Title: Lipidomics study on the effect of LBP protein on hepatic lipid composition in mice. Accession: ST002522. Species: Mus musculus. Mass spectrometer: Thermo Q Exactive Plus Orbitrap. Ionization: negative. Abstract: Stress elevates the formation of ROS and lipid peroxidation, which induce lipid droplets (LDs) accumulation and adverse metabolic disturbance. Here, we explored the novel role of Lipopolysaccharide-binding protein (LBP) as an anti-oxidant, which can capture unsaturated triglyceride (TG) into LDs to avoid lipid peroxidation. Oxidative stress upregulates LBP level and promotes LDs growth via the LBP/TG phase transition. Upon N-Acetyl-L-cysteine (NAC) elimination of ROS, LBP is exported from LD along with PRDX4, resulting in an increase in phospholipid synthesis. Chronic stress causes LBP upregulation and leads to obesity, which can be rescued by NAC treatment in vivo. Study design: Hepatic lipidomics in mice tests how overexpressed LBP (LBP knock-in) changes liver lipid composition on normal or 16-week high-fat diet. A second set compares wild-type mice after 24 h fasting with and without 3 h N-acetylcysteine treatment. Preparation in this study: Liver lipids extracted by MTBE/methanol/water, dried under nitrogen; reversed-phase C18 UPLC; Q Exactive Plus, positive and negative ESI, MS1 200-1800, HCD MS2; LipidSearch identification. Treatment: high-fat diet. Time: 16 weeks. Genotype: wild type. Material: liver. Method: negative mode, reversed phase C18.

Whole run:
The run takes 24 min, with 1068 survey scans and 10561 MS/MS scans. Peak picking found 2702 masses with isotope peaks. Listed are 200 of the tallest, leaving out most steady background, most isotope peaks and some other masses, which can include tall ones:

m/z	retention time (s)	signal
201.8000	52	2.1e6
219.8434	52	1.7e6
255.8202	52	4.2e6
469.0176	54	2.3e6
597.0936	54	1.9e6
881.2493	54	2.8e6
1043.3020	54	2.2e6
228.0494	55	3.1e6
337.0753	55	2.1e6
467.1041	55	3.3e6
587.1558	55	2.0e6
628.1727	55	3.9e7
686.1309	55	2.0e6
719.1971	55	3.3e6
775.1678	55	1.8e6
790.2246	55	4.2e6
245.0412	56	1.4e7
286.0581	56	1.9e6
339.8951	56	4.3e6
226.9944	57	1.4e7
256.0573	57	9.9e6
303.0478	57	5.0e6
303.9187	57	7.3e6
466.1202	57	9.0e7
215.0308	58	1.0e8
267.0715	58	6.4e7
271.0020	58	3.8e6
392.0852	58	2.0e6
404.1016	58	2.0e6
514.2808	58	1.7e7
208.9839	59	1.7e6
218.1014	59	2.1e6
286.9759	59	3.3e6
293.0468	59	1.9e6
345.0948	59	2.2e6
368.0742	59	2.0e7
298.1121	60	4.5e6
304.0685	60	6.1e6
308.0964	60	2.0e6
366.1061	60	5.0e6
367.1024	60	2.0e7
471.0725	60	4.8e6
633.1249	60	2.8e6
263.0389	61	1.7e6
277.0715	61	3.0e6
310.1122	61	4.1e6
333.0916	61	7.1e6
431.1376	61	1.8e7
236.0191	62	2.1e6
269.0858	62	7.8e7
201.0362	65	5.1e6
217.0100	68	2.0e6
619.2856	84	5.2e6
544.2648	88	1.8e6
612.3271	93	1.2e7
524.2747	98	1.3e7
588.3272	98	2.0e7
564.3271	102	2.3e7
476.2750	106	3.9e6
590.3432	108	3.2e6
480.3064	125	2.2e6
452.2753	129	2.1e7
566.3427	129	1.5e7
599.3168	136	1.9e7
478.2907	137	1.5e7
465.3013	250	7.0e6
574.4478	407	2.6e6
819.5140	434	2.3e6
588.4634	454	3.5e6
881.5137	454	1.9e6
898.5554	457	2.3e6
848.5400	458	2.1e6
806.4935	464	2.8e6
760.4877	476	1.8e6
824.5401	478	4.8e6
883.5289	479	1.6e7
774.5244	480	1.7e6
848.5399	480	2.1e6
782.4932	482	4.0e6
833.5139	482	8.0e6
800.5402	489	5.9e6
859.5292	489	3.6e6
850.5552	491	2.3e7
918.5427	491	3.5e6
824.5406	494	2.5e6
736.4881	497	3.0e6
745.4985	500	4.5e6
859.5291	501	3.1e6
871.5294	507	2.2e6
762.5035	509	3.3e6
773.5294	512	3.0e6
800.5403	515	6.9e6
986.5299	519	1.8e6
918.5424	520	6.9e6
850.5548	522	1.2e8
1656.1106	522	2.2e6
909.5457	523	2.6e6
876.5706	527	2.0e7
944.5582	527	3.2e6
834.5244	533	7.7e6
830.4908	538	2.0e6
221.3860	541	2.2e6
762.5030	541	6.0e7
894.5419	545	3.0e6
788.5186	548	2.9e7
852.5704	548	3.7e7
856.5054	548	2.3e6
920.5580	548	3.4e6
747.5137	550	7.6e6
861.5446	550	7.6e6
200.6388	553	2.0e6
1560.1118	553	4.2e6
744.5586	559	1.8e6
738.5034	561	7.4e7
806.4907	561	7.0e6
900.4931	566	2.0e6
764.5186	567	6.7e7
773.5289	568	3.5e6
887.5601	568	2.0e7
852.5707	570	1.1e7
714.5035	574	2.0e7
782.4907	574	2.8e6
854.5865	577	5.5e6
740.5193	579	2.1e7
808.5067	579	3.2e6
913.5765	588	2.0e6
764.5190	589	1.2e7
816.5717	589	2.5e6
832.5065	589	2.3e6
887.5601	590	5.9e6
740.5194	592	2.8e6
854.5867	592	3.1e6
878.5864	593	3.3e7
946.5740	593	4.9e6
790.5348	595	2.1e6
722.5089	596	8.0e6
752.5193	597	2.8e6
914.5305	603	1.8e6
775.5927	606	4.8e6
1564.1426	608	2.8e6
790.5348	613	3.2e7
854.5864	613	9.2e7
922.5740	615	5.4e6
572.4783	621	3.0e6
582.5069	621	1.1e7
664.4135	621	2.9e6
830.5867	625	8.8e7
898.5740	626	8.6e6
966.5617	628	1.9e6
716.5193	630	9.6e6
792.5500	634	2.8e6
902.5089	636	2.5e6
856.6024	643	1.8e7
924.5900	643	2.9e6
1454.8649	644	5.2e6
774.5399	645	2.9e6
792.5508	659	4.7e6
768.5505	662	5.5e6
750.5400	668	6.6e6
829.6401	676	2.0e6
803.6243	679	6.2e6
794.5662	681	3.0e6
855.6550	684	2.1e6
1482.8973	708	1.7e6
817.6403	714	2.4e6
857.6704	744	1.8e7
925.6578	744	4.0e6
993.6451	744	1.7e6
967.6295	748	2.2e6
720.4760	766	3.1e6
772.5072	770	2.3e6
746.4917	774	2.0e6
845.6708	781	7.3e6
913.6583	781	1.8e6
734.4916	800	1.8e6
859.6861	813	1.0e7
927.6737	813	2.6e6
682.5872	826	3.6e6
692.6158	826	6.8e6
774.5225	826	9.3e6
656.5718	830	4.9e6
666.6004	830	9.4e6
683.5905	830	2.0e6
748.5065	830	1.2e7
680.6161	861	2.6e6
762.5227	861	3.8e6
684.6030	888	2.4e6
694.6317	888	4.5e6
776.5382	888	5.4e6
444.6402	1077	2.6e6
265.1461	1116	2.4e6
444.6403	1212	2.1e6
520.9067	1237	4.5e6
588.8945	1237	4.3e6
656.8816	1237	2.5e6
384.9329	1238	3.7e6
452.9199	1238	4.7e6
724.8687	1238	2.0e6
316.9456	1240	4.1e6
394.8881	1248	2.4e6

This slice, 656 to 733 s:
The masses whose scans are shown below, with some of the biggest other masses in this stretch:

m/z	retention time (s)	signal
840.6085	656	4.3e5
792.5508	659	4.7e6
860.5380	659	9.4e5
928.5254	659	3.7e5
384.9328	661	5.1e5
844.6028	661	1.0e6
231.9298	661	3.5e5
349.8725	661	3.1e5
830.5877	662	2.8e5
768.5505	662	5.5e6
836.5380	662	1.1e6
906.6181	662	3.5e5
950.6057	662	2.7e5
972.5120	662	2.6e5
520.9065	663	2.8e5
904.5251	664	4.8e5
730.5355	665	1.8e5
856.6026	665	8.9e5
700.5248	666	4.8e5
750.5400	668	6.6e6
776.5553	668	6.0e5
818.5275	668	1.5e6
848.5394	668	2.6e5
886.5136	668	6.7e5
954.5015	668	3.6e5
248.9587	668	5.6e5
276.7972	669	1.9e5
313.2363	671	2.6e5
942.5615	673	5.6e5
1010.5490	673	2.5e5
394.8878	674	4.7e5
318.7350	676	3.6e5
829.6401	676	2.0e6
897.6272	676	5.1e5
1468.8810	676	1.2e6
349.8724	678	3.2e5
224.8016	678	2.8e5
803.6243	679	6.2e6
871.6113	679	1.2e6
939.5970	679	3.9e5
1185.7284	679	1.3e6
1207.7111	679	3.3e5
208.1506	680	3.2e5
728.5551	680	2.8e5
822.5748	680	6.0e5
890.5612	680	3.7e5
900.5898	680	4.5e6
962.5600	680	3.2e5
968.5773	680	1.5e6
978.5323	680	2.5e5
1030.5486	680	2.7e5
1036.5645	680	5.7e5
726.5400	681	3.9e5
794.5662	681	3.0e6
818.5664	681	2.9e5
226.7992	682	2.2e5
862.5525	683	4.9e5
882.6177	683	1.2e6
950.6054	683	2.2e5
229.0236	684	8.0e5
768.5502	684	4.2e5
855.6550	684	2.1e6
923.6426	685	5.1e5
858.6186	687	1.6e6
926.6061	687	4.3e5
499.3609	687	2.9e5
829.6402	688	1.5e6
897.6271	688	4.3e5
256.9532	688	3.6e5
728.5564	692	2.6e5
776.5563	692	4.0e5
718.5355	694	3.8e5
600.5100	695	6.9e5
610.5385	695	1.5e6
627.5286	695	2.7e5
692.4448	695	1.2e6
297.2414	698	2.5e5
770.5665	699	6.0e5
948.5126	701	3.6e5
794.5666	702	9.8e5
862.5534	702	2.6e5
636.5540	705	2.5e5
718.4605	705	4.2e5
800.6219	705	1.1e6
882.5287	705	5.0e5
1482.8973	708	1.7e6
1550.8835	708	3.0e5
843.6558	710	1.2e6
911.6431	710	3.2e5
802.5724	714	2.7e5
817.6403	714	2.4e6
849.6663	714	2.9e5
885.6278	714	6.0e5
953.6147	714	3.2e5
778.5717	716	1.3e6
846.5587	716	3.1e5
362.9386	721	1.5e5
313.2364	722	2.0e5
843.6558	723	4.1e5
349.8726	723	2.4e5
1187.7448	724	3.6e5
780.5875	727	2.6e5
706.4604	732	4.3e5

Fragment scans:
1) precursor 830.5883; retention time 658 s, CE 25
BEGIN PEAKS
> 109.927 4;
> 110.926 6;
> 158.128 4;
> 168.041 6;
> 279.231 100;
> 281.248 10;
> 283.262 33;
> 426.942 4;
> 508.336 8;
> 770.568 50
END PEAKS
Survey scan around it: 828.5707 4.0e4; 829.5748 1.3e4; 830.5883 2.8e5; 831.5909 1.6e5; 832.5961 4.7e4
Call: Level 3: PC 18:0_18:2 | C44H84NO8P | [M+HCOO]-.
Assigned peaks:
- m/z 508.336 C25H51NO7P-
- m/z 283.262 C18H35O2-
- m/z 279.231 C18H31O2-

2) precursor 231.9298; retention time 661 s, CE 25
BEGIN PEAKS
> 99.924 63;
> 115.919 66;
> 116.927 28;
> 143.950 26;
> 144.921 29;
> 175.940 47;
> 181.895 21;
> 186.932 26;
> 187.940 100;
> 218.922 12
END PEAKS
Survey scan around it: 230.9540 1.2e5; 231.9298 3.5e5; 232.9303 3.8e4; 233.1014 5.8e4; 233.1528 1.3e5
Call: Reads as inorganic or metal-containing ion. Confidence 0.80.

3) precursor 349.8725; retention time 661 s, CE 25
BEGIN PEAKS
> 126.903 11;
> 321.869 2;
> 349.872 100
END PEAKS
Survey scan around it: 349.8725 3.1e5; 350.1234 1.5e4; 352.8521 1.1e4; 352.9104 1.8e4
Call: Reads as inorganic or metal-containing ion. A better scan would help confirm this. Confidence 0.78.

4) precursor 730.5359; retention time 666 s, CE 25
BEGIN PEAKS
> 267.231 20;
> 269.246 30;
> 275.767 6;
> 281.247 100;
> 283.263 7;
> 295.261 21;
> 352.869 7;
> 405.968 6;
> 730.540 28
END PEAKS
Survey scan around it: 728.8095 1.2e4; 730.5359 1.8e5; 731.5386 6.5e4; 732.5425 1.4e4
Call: Ion C40H77NO8P-, likely [M-H]- of C40H78NO8P; structure open. Confidence 0.98.
Assigned peaks:
- m/z 730.540 C40H77NO8P- (precursor)
- m/z 295.261 C19H35O2-
- m/z 283.263 C18H35O2-
- m/z 281.247 C18H33O2-
- m/z 269.246 C17H33O2-
- m/z 267.231 C17H31O2-

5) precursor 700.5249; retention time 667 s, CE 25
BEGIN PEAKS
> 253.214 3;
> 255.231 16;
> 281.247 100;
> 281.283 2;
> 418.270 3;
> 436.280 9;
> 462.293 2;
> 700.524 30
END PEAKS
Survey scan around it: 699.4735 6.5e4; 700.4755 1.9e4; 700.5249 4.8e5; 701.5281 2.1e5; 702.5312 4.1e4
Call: Ion formula C39H75NO7P-; adduct and structure open. Confidence 1.00. Class: Glycerophospholipids.
Assigned peaks:
- m/z 700.524 C39H75NO7P- (precursor)
- m/z 436.280 C21H43NO6P-
- m/z 281.247 C18H33O2-
- m/z 255.231 C16H31O2-

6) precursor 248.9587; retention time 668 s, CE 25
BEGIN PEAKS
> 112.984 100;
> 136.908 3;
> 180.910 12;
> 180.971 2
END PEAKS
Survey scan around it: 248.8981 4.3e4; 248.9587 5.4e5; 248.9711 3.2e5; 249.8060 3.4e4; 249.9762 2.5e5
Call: Best ion formula, uncertain: C10H2O6P-. Possibly formed in the source.

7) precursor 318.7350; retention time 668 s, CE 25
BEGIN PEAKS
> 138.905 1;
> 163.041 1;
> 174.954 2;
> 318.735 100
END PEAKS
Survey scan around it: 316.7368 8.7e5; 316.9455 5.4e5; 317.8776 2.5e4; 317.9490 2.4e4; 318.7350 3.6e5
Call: Reads as inorganic or metal-containing ion. A better scan would help confirm this. Confidence 0.78.

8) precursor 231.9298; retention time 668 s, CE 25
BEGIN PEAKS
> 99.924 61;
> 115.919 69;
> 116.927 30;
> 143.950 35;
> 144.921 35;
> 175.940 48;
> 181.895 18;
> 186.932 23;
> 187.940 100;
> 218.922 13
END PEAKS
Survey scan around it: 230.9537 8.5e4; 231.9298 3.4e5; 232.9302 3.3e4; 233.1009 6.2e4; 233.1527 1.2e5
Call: Reads as inorganic or metal-containing ion. Confidence 0.80.

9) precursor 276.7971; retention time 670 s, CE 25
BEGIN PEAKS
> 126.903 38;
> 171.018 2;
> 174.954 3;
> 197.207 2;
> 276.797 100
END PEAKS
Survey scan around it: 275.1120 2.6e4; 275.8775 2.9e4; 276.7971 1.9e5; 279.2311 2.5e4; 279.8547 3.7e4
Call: Reads as inorganic or metal-containing ion. Confidence 0.65.

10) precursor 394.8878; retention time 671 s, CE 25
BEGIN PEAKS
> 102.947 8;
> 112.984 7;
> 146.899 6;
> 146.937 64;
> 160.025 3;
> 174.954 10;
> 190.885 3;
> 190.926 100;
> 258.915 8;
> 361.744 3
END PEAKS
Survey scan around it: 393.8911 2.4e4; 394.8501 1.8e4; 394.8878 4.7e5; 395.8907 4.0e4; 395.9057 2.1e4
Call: Reads as inorganic or metal-containing ion. Confidence 0.80.

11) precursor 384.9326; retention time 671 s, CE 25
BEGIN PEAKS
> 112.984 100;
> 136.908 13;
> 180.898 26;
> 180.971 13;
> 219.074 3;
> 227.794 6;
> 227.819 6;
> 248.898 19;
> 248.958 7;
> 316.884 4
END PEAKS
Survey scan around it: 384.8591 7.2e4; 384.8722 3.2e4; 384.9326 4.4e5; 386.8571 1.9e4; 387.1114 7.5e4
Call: Reads as inorganic or metal-containing ion. Confidence 0.80.

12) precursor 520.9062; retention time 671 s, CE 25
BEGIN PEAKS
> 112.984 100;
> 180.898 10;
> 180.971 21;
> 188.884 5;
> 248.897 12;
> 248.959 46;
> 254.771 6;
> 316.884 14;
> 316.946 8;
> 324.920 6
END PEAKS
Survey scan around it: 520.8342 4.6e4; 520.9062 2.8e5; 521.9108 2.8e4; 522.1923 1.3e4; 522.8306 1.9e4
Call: Reads as inorganic or metal-containing ion. Confidence 0.80.

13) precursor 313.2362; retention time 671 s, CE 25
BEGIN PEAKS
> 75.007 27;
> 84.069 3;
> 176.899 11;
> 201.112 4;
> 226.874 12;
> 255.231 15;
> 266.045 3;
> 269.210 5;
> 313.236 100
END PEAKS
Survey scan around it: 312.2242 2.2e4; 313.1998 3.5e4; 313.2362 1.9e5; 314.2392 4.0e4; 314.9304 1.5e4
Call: Best ion formula, uncertain: C18H33O4-.

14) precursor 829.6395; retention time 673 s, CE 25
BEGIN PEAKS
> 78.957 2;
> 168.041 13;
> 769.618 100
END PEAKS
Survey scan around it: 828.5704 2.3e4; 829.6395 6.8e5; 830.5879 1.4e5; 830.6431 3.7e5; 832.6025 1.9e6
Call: [M+HCOO]- of SM 40:2;O2, C45H89N2O6P. Confidence 0.91.
Assigned peaks:
- m/z 769.618 C44H86N2O6P-
- m/z 168.041 C4H11NO4P-

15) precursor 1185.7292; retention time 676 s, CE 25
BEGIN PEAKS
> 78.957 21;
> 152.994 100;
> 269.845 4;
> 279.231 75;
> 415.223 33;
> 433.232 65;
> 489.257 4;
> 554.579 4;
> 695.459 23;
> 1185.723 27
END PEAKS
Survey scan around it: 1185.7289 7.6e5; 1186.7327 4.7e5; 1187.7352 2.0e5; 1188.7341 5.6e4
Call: Ion C63H111O16P2-, likely [M-H]- of C63H112O16P2; structure open. Confidence 0.74. Class: Glycerophospholipids.
Ranked candidates for C63H112O16P2 [M-H]-:
- CCCCCC=CCC=CCCCCCCCC(=O)OCC(O)COP(=O)(O)OCC(O)COP(=O)(O)OCC(COC(=O)CCCCCCCC=CCC=CCCCCC)OC(=O)CCCCCCCC=CCC=CCCCCC, p=0.43
- 1,2,2'-trilinoleoyl-,1'-monolysocardiolipin, CCCCCC=CCC=CCCCCCCCC(=O)OCC(COP(=O)(O)OCC(O)COP(=O)(O)OCC(CO)OC(=O)CCCCCCCC=CCC=CCCCCC)OC(=O)CCCCCCCC=CCC=CCCCCC, p=0.15
- something else, p=0.42
Assigned peaks:
- m/z 1185.723 C63H111O16P2- (precursor)
- m/z 489.257 C24H42O8P-
- m/z 433.232 C21H38O7P-
- m/z 415.223 C21H36O6P-
- m/z 279.231 C18H31O2-
- m/z 152.994 C3H6O5P-

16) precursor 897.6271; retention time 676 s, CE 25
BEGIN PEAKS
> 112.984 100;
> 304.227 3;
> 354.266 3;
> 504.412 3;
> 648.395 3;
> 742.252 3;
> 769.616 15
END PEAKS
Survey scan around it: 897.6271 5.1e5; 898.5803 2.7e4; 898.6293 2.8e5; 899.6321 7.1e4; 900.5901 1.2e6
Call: Elutes with scan 14, and together they fit one molecule, C45H89N2O6P, as [M+HCOO]- there and [M+HCOO+HCOONa]- here. The ion is then C47H91N2NaO10P-.
Assigned peaks:
- m/z 112.984 C2H2NaO4-

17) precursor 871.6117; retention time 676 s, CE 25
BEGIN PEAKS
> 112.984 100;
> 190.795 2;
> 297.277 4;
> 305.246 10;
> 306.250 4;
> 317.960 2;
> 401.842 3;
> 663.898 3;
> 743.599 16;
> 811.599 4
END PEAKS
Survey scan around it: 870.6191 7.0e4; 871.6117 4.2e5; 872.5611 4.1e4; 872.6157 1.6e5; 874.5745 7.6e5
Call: Ion formula C45H89N2NaO10P-; adduct and structure open. This ion alone may not settle the call. Confidence 0.95.
Assigned peaks:
- m/z 305.246 C20H33O2-
- m/z 297.277 C19H37O2-
- m/z 112.984 C2H2NaO4-

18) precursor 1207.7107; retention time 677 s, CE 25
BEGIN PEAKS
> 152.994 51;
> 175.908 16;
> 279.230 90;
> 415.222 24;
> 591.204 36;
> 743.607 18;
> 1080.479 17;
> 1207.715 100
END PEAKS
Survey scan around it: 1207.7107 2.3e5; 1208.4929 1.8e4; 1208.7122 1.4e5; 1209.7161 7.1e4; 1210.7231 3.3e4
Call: Elutes with scan 15, and the two masses fit one molecule, C63H112O16P2, as [M-H]- there and [M+Na-2H]- here. That would make the ion C63H110NaO16P2-.
Assigned peaks:
- m/z 1207.715 C63H110NaO16P2- (precursor)
- m/z 279.230 C18H31O2-

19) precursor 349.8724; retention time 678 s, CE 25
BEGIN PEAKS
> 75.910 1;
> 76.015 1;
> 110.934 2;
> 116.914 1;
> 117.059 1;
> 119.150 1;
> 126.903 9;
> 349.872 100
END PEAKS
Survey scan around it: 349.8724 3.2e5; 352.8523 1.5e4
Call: Reads as inorganic or metal-containing ion. Confidence 0.65.

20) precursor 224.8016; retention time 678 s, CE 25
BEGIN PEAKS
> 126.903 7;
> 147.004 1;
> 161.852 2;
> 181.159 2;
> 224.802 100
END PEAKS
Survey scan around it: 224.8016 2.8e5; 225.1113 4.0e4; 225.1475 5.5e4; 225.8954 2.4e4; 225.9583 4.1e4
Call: Reads as inorganic or metal-containing ion. A better scan would help confirm this. Confidence 0.78.

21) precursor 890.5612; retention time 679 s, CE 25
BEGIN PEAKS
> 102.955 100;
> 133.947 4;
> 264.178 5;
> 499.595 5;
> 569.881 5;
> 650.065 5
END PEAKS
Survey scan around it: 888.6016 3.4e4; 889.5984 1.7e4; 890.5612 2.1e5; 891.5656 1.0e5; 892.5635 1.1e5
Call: Best ion formula, uncertain: C47H86ClNO10P-. This ion alone may not settle the call. Some main peaks are unassigned, so the spectrum may be mixed.

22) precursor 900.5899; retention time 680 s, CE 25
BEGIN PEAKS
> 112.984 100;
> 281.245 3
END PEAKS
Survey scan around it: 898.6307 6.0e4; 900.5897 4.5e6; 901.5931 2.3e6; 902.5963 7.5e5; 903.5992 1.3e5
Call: Comes out with scan 21, and the two masses fit one molecule, C47H86NO10P, as [M+Cl]- there and [M+HCOO]- here. So this ion is probably C48H87NO12P-.

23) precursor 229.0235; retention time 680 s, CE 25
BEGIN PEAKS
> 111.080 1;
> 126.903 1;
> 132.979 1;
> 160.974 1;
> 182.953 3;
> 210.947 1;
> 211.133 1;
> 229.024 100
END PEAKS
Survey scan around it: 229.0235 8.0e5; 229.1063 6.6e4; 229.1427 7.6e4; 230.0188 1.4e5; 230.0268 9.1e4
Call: Reads as inorganic or metal-containing ion. Confidence 0.80.

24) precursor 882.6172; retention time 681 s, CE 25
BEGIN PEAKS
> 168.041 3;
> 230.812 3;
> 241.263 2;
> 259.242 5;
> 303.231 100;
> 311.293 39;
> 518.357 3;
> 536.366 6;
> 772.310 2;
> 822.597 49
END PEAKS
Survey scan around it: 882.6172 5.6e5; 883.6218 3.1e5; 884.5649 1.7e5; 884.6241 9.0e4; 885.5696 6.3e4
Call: Level 3: PC 20:0_20:4 | C48H88NO8P | [M+HCOO]-.
Assigned peaks:
- m/z 822.597 C47H85NO8P-
- m/z 536.366 C27H55NO7P-
- m/z 311.293 C20H39O2-
- m/z 303.231 C20H31O2-
- m/z 259.242 C19H31-

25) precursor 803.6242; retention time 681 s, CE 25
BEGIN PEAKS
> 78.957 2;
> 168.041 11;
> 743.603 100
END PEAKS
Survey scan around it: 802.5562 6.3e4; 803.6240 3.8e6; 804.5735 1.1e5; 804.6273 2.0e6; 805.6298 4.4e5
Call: [M+HCOO]- of SM 38:1;O2, C43H87N2O6P. Confidence 0.99.
Assigned peaks:
- m/z 743.603 C42H84N2O6P-
- m/z 168.041 C4H11NO4P-

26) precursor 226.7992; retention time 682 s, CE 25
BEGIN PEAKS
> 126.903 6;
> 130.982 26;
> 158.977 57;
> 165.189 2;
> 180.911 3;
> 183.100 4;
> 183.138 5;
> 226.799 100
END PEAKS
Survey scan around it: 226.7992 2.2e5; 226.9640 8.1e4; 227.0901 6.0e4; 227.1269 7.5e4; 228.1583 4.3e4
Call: Reads as inorganic or metal-containing ion. Confidence 0.80. The spectrum may be mixed.

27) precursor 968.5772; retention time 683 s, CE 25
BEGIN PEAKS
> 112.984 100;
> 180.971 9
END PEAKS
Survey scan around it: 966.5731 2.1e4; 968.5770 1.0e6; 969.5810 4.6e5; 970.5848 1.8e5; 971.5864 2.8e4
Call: Comes out with scan 21, and together they fit one molecule, C47H86NO10P, as [M+Cl]- there and [M+CF3COO]- here. So this ion is probably C49H86F3NO12P-.
Assigned peaks:
- m/z 180.971 CH4F2O6P-

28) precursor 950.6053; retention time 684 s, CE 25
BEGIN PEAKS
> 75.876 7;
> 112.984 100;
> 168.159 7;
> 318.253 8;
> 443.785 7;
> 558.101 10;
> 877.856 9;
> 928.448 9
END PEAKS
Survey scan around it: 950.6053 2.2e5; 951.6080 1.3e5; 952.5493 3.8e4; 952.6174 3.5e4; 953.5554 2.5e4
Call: Elutes with scan 24, and the two masses fit one molecule, C48H88NO8P, as [M+HCOO]- there and [M+HCOO+HCOONa]- here. That would make the ion C50H90NNaO12P-.
Assigned peaks:
- m/z 112.984 C2H2NaO4-

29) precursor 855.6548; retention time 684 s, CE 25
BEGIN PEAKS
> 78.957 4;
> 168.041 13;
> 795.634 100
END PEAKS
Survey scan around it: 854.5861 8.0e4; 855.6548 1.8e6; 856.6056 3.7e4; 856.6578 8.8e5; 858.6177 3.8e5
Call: Fragments are those of a sphingomyelin. Mass fits SM 42:3;O2, C47H91N2O6P, as [M+HCOO]-.
Assigned peaks:
- m/z 795.634 C46H88N2O6P-
- m/z 168.041 C4H11NO4P-

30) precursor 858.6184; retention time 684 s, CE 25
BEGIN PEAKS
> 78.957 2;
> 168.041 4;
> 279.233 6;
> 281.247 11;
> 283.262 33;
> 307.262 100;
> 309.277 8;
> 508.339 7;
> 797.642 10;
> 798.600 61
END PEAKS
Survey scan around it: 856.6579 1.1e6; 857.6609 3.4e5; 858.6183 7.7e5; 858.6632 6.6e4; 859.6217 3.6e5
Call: [M+HCOO]- of PC 18:0_20:2, C46H88NO8P (rule-based lipid annotation). Chain lengths come from the fragments; sn-positions and double-bond positions are open.
Assigned peaks:
- m/z 309.277 C20H37O2-
- m/z 307.262 C20H35O2-
- m/z 283.262 C18H35O2-
- m/z 281.247 C18H33O2-

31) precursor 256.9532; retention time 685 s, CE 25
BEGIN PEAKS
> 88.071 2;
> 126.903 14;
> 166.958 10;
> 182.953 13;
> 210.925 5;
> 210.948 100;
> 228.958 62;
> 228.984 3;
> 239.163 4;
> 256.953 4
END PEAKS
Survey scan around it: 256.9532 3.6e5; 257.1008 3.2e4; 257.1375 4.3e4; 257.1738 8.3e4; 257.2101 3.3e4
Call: Reads as inorganic or metal-containing ion. Confidence 0.80.

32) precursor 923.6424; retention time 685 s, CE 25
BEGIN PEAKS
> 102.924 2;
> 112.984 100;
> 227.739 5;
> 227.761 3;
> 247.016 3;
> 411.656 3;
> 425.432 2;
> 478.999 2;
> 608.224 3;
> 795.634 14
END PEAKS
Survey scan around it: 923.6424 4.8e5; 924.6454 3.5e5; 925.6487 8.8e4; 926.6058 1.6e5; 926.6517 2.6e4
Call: Elutes with scan 29, and the two masses fit one molecule, C47H91N2O6P, as [M+HCOO]- there and [M+HCOO+HCOONa]- here. So this ion is probably C49H93N2NaO10P-.
Assigned peaks:
- m/z 795.634 C46H88N2O6P-
- m/z 112.984 C2H2NaO4-

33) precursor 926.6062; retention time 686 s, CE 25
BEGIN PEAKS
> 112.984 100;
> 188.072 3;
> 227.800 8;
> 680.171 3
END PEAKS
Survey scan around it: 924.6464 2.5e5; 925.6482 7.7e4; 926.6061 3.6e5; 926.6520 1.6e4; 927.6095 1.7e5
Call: Appears at about the same time as scan 30, and the two masses fit one molecule, C46H88NO8P, as [M+HCOO]- there and [M+HCOO+HCOONa]- here. So this ion is probably C48H90NNaO12P-.
Assigned peaks:
- m/z 112.984 C2H2NaO4-

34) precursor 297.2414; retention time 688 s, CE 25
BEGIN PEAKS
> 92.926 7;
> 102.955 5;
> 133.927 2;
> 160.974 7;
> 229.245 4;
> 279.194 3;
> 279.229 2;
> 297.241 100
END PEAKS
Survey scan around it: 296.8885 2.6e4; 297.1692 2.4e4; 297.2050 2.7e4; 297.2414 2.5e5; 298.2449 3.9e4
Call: Reads as inorganic or metal-containing ion. Confidence 0.80.

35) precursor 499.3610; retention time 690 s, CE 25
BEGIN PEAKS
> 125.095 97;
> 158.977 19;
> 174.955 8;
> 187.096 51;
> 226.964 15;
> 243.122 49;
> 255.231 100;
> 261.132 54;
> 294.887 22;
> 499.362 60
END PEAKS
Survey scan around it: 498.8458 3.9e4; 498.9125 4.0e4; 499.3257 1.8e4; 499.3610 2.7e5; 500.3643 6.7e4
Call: Tentative formulas, best first: C22H52N4O6P- 0.22. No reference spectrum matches.

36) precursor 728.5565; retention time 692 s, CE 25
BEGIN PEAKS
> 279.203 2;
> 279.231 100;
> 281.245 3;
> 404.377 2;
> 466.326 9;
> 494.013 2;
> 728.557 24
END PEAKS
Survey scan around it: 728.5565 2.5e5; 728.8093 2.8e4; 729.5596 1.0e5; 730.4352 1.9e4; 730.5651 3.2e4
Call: Ion C41H79NO7P-, likely [M-H]- of C41H80NO7P; structure open. Confidence 0.99.
Assigned peaks:
- m/z 728.557 C41H79NO7P- (precursor)
- m/z 466.326 C23H49NO6P-
- m/z 279.231 C18H31O2-

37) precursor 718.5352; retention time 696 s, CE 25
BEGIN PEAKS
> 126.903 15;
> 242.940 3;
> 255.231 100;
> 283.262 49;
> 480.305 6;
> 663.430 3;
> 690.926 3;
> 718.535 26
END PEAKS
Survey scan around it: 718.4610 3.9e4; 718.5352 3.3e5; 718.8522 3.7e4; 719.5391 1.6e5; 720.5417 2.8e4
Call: Ion formula C39H77NO8P-; adduct and structure open. Confidence 1.00. Class: Glycerophospholipids.
Assigned peaks:
- m/z 718.535 C39H77NO8P- (precursor)
- m/z 480.305 C23H47NO7P-
- m/z 283.262 C18H35O2-
- m/z 255.231 C16H31O2-

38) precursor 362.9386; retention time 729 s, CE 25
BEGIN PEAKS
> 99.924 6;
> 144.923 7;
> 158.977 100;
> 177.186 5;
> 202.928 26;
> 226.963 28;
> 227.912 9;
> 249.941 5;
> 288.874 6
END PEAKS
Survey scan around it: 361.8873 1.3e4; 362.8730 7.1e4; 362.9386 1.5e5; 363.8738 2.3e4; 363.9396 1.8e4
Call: Reads as inorganic or metal-containing ion. Confidence 0.80.

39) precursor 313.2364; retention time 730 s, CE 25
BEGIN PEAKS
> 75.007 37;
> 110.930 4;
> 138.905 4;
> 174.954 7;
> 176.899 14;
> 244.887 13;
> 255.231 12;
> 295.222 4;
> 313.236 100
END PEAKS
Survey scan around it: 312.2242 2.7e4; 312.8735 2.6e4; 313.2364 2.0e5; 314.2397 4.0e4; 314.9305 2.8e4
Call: Best ion formula, uncertain: C18H33O4-.

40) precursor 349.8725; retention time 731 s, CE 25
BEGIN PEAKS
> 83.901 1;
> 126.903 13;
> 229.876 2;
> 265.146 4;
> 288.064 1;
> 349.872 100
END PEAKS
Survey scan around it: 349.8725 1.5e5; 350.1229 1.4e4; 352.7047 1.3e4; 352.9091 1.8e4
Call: Reads as inorganic or metal-containing ion. Confidence 0.65.

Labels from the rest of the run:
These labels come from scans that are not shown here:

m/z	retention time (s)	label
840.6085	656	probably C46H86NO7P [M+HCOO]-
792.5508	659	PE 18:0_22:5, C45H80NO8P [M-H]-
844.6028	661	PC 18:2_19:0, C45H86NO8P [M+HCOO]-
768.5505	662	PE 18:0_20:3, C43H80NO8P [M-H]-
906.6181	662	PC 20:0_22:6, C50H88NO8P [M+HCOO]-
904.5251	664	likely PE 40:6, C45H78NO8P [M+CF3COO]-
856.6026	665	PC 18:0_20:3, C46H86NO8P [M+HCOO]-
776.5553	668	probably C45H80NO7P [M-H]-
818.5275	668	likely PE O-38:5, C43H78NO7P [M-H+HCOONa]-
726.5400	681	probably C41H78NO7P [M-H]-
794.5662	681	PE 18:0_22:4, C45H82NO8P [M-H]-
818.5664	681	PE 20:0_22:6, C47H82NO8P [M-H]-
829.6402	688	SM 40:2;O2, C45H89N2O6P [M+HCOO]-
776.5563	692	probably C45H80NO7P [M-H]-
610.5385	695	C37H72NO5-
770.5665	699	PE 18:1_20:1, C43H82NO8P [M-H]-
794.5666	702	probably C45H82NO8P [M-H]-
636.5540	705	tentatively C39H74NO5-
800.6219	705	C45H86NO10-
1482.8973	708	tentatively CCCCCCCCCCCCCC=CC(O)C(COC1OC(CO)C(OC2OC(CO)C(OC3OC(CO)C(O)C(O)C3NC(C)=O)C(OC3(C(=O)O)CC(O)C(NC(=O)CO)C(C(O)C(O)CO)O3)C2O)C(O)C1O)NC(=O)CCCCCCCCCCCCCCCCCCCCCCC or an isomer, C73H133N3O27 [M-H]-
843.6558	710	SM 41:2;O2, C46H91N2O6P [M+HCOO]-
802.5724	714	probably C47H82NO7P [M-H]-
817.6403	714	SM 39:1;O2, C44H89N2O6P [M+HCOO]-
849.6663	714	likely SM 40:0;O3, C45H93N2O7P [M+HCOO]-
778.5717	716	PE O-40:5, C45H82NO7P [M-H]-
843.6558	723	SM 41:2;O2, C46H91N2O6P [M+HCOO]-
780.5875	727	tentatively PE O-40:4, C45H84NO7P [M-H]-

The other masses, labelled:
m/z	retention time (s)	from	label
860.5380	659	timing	probably [M-H+HCOONa]- of the molecule that gives 792.5508 (PE 18:0_22:5)
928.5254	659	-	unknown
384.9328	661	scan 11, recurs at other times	probably an inorganic or metal-containing ion (perhaps background, or a peak's tail)
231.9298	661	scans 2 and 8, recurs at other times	probably an inorganic or metal-containing ion (perhaps background, or a peak's tail)
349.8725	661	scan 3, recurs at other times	probably an inorganic or metal-containing ion (perhaps background, or a peak's tail)
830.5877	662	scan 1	PC 18:0_18:2, C44H84NO8P [M+HCOO]-
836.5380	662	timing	probably [M-H+HCOONa]- of the molecule that gives 768.5505 (PE 18:0_20:3)
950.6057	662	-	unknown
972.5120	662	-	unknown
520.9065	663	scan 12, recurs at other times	probably an inorganic or metal-containing ion (perhaps background, or a peak's tail)
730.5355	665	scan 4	probably C40H78NO8P [M-H]-
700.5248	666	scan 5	C39H75NO7P-
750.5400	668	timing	probably [M-H]- of the molecule that gives 818.5275 (likely PE O-38:5)
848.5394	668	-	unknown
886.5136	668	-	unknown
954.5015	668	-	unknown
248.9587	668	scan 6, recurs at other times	tentatively C10H2O6P- (perhaps background, or a peak's tail)
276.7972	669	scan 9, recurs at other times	probably an inorganic or metal-containing ion (perhaps background, or a peak's tail)
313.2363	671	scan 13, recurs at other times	tentatively C18H33O4- (perhaps background, or a peak's tail)
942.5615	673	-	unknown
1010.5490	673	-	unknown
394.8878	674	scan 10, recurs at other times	probably an inorganic or metal-containing ion (perhaps background, or a peak's tail)
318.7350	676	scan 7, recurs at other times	probably an inorganic or metal-containing ion (perhaps background, or a peak's tail)
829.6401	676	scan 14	SM 40:2;O2, C45H89N2O6P [M+HCOO]-
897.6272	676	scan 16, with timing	probably [M+HCOO+HCOONa]- of the molecule that gives 829.6401 (SM 40:2;O2)
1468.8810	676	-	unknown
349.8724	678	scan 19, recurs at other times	probably an inorganic or metal-containing ion (perhaps background, or a peak's tail)
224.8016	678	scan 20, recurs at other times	probably an inorganic or metal-containing ion (perhaps background, or a peak's tail)
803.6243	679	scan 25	SM 38:1;O2, C43H87N2O6P [M+HCOO]-
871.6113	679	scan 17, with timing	probably [M+HCOO+HCOONa]- of the molecule that gives 803.6243 (SM 38:1;O2)
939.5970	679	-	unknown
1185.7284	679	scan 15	probably C63H112O16P2 [M-H]-
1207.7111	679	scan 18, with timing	probably [M+Na-2H]- of the molecule that gives 1185.7284 (C63H112O16P2)
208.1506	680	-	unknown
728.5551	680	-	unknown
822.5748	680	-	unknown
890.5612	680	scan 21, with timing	probably [M+Cl]- of the molecule that gives 900.5898 (tentatively C47H86NO10P)
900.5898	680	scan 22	tentatively C48H87NO12P- (the spectrum may be mixed), which with 890.5612 fits [M+HCOO]- of C47H86NO10P
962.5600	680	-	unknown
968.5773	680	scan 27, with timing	tentatively C49H86F3NO12P-, though it may just be [M+HCOO+HCOONa]- of the molecule that gives 900.5898 (tentatively C47H86NO10P)
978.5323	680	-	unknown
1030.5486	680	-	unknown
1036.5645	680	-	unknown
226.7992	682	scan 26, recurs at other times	probably an inorganic or metal-containing ion (perhaps background, or a peak's tail)
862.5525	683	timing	probably [M-H+HCOONa]- of the molecule that gives 794.5662 (PE 18:0_22:4)
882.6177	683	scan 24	PC 20:0_20:4, C48H88NO8P [M+HCOO]-
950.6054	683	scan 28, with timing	probably [M+HCOO+HCOONa]- of the molecule that gives 882.6177 (PC 20:0_20:4)
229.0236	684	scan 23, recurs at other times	probably an inorganic or metal-containing ion (perhaps background, or a peak's tail)
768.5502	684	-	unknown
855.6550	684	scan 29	SM 42:3;O2, C47H91N2O6P [M+HCOO]-
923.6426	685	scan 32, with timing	probably [M+HCOO+HCOONa]- of the molecule that gives 855.6550 (SM 42:3;O2)
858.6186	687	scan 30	PC 18:0_20:2, C46H88NO8P [M+HCOO]-
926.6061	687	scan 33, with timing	probably [M+HCOO+HCOONa]- of the molecule that gives 858.6186 (PC 18:0_20:2)
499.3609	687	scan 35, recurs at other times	unknown (perhaps background, or a peak's tail)
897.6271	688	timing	probably [M+HCOO+HCOONa]- of the molecule that gives 829.6402 (SM 40:2;O2)
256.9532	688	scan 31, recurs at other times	probably an inorganic or metal-containing ion (perhaps background, or a peak's tail)
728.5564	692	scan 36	probably C41H80NO7P [M-H]-
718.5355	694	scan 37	C39H77NO8P-
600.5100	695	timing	probably [M+Cl]- of the molecule that gives 610.5385 (C36H71NO3)
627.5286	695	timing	probably [M+NO3]- of the molecule that gives 610.5385 (C36H71NO3)
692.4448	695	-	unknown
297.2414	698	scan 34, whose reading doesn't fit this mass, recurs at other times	unknown (perhaps background, or a peak's tail)
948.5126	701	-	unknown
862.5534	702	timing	probably [M-H+HCOONa]- of the molecule that gives 794.5666 (C45H82NO8P)
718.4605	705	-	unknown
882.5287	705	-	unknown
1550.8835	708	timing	probably [M-H+HCOONa]- of the molecule that gives 1482.8973 (C73H133N3O27)
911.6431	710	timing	probably [M+HCOO+HCOONa]- of the molecule that gives 843.6558 (SM 41:2;O2)
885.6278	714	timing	probably [M+HCOO+HCOONa]- of the molecule that gives 817.6403 (SM 39:1;O2)
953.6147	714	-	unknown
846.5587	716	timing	probably [M-H+HCOONa]- of the molecule that gives 778.5717 (PE O-40:5)
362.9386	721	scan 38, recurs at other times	probably an inorganic or metal-containing ion (perhaps background, or a peak's tail)
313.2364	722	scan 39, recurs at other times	tentatively C18H33O4- (perhaps background, or a peak's tail)
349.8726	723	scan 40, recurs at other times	probably an inorganic or metal-containing ion (perhaps background, or a peak's tail)
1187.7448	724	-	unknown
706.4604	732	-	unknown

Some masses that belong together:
- At 659 s, 2 masses probably come from one molecule, PE 18:0_22:5 (C45H80NO8P): 792.5508 [M-H]- and 860.5380 [M-H+HCOONa]-.
- At 662 s, 2 masses probably come from one molecule, PE 18:0_20:3 (C43H80NO8P): 768.5505 [M-H]- and 836.5380 [M-H+HCOONa]-.
- At 668 s, 2 masses probably come from one molecule, likely PE O-38:5 (C43H78NO7P): 818.5275 [M-H+HCOONa]- and 750.5400 [M-H]-.
- At 676 s, 2 masses probably come from one molecule, SM 40:2;O2 (C45H89N2O6P): 829.6401 [M+HCOO]- and 897.6272 [M+HCOO+HCOONa]-.
- At 679 s, 2 masses probably come from one molecule, SM 38:1;O2 (C43H87N2O6P): 803.6243 [M+HCOO]- and 871.6113 [M+HCOO+HCOONa]-.
- At 679 s, 2 masses probably come from one molecule, C63H112O16P2: 1185.7284 [M-H]- and 1207.7111 [M+Na-2H]-.
- At 680 s, 2 masses probably come from one molecule, C47H86NO10P: 900.5898 [M+HCOO]- and 890.5612 [M+Cl]-.
- At 681 s, 2 masses probably come from one molecule, PE 18:0_22:4 (C45H82NO8P): 794.5662 [M-H]- and 862.5525 [M-H+HCOONa]-.
- At 683 s, 2 masses probably come from one molecule, PC 20:0_20:4 (C48H88NO8P): 882.6177 [M+HCOO]- and 950.6054 [M+HCOO+HCOONa]-.
- At 684 s, 2 masses probably come from one molecule, SM 42:3;O2 (C47H91N2O6P): 855.6550 [M+HCOO]- and 923.6426 [M+HCOO+HCOONa]-.
- At 687 s, 2 masses probably come from one molecule, PC 18:0_20:2 (C46H88NO8P): 858.6186 [M+HCOO]- and 926.6061 [M+HCOO+HCOONa]-.
- At 688 s, 2 masses probably come from one molecule, SM 40:2;O2 (C45H89N2O6P): 829.6402 [M+HCOO]- and 897.6271 [M+HCOO+HCOONa]-.
- At 695 s, 3 masses probably come from one molecule, C36H71NO3: 610.5385 [M+HCOO]-, 600.5100 [M+Cl]- and 627.5286 [M+NO3]-.
- At 702 s, 2 masses probably come from one molecule, C45H82NO8P: 794.5666 [M-H]- and 862.5534 [M-H+HCOONa]-.
- At 708 s, 2 masses probably come from one molecule, tentatively CCCCCCCCCCCCCC=CC(O)C(COC1OC(CO)C(OC2OC(CO)C(OC3OC(CO)C(O)C(O)C3NC(C)=O)C(OC3(C(=O)O)CC(O)C(NC(=O)CO)C(C(O)C(O)CO)O3)C2O)C(O)C1O)NC(=O)CCCCCCCCCCCCCCCCCCCCCCC or an isomer (C73H133N3O27): 1482.8973 [M-H]- and 1550.8835 [M-H+HCOONa]-.
- At 710 s, 2 masses probably come from one molecule, SM 41:2;O2 (C46H91N2O6P): 843.6558 [M+HCOO]- and 911.6431 [M+HCOO+HCOONa]-.
- At 714 s, 2 masses probably come from one molecule, SM 39:1;O2 (C44H89N2O6P): 817.6403 [M+HCOO]- and 885.6278 [M+HCOO+HCOONa]-.
- At 716 s, 2 masses probably come from one molecule, PE O-40:5 (C45H82NO7P): 778.5717 [M-H]- and 846.5587 [M-H+HCOONa]-.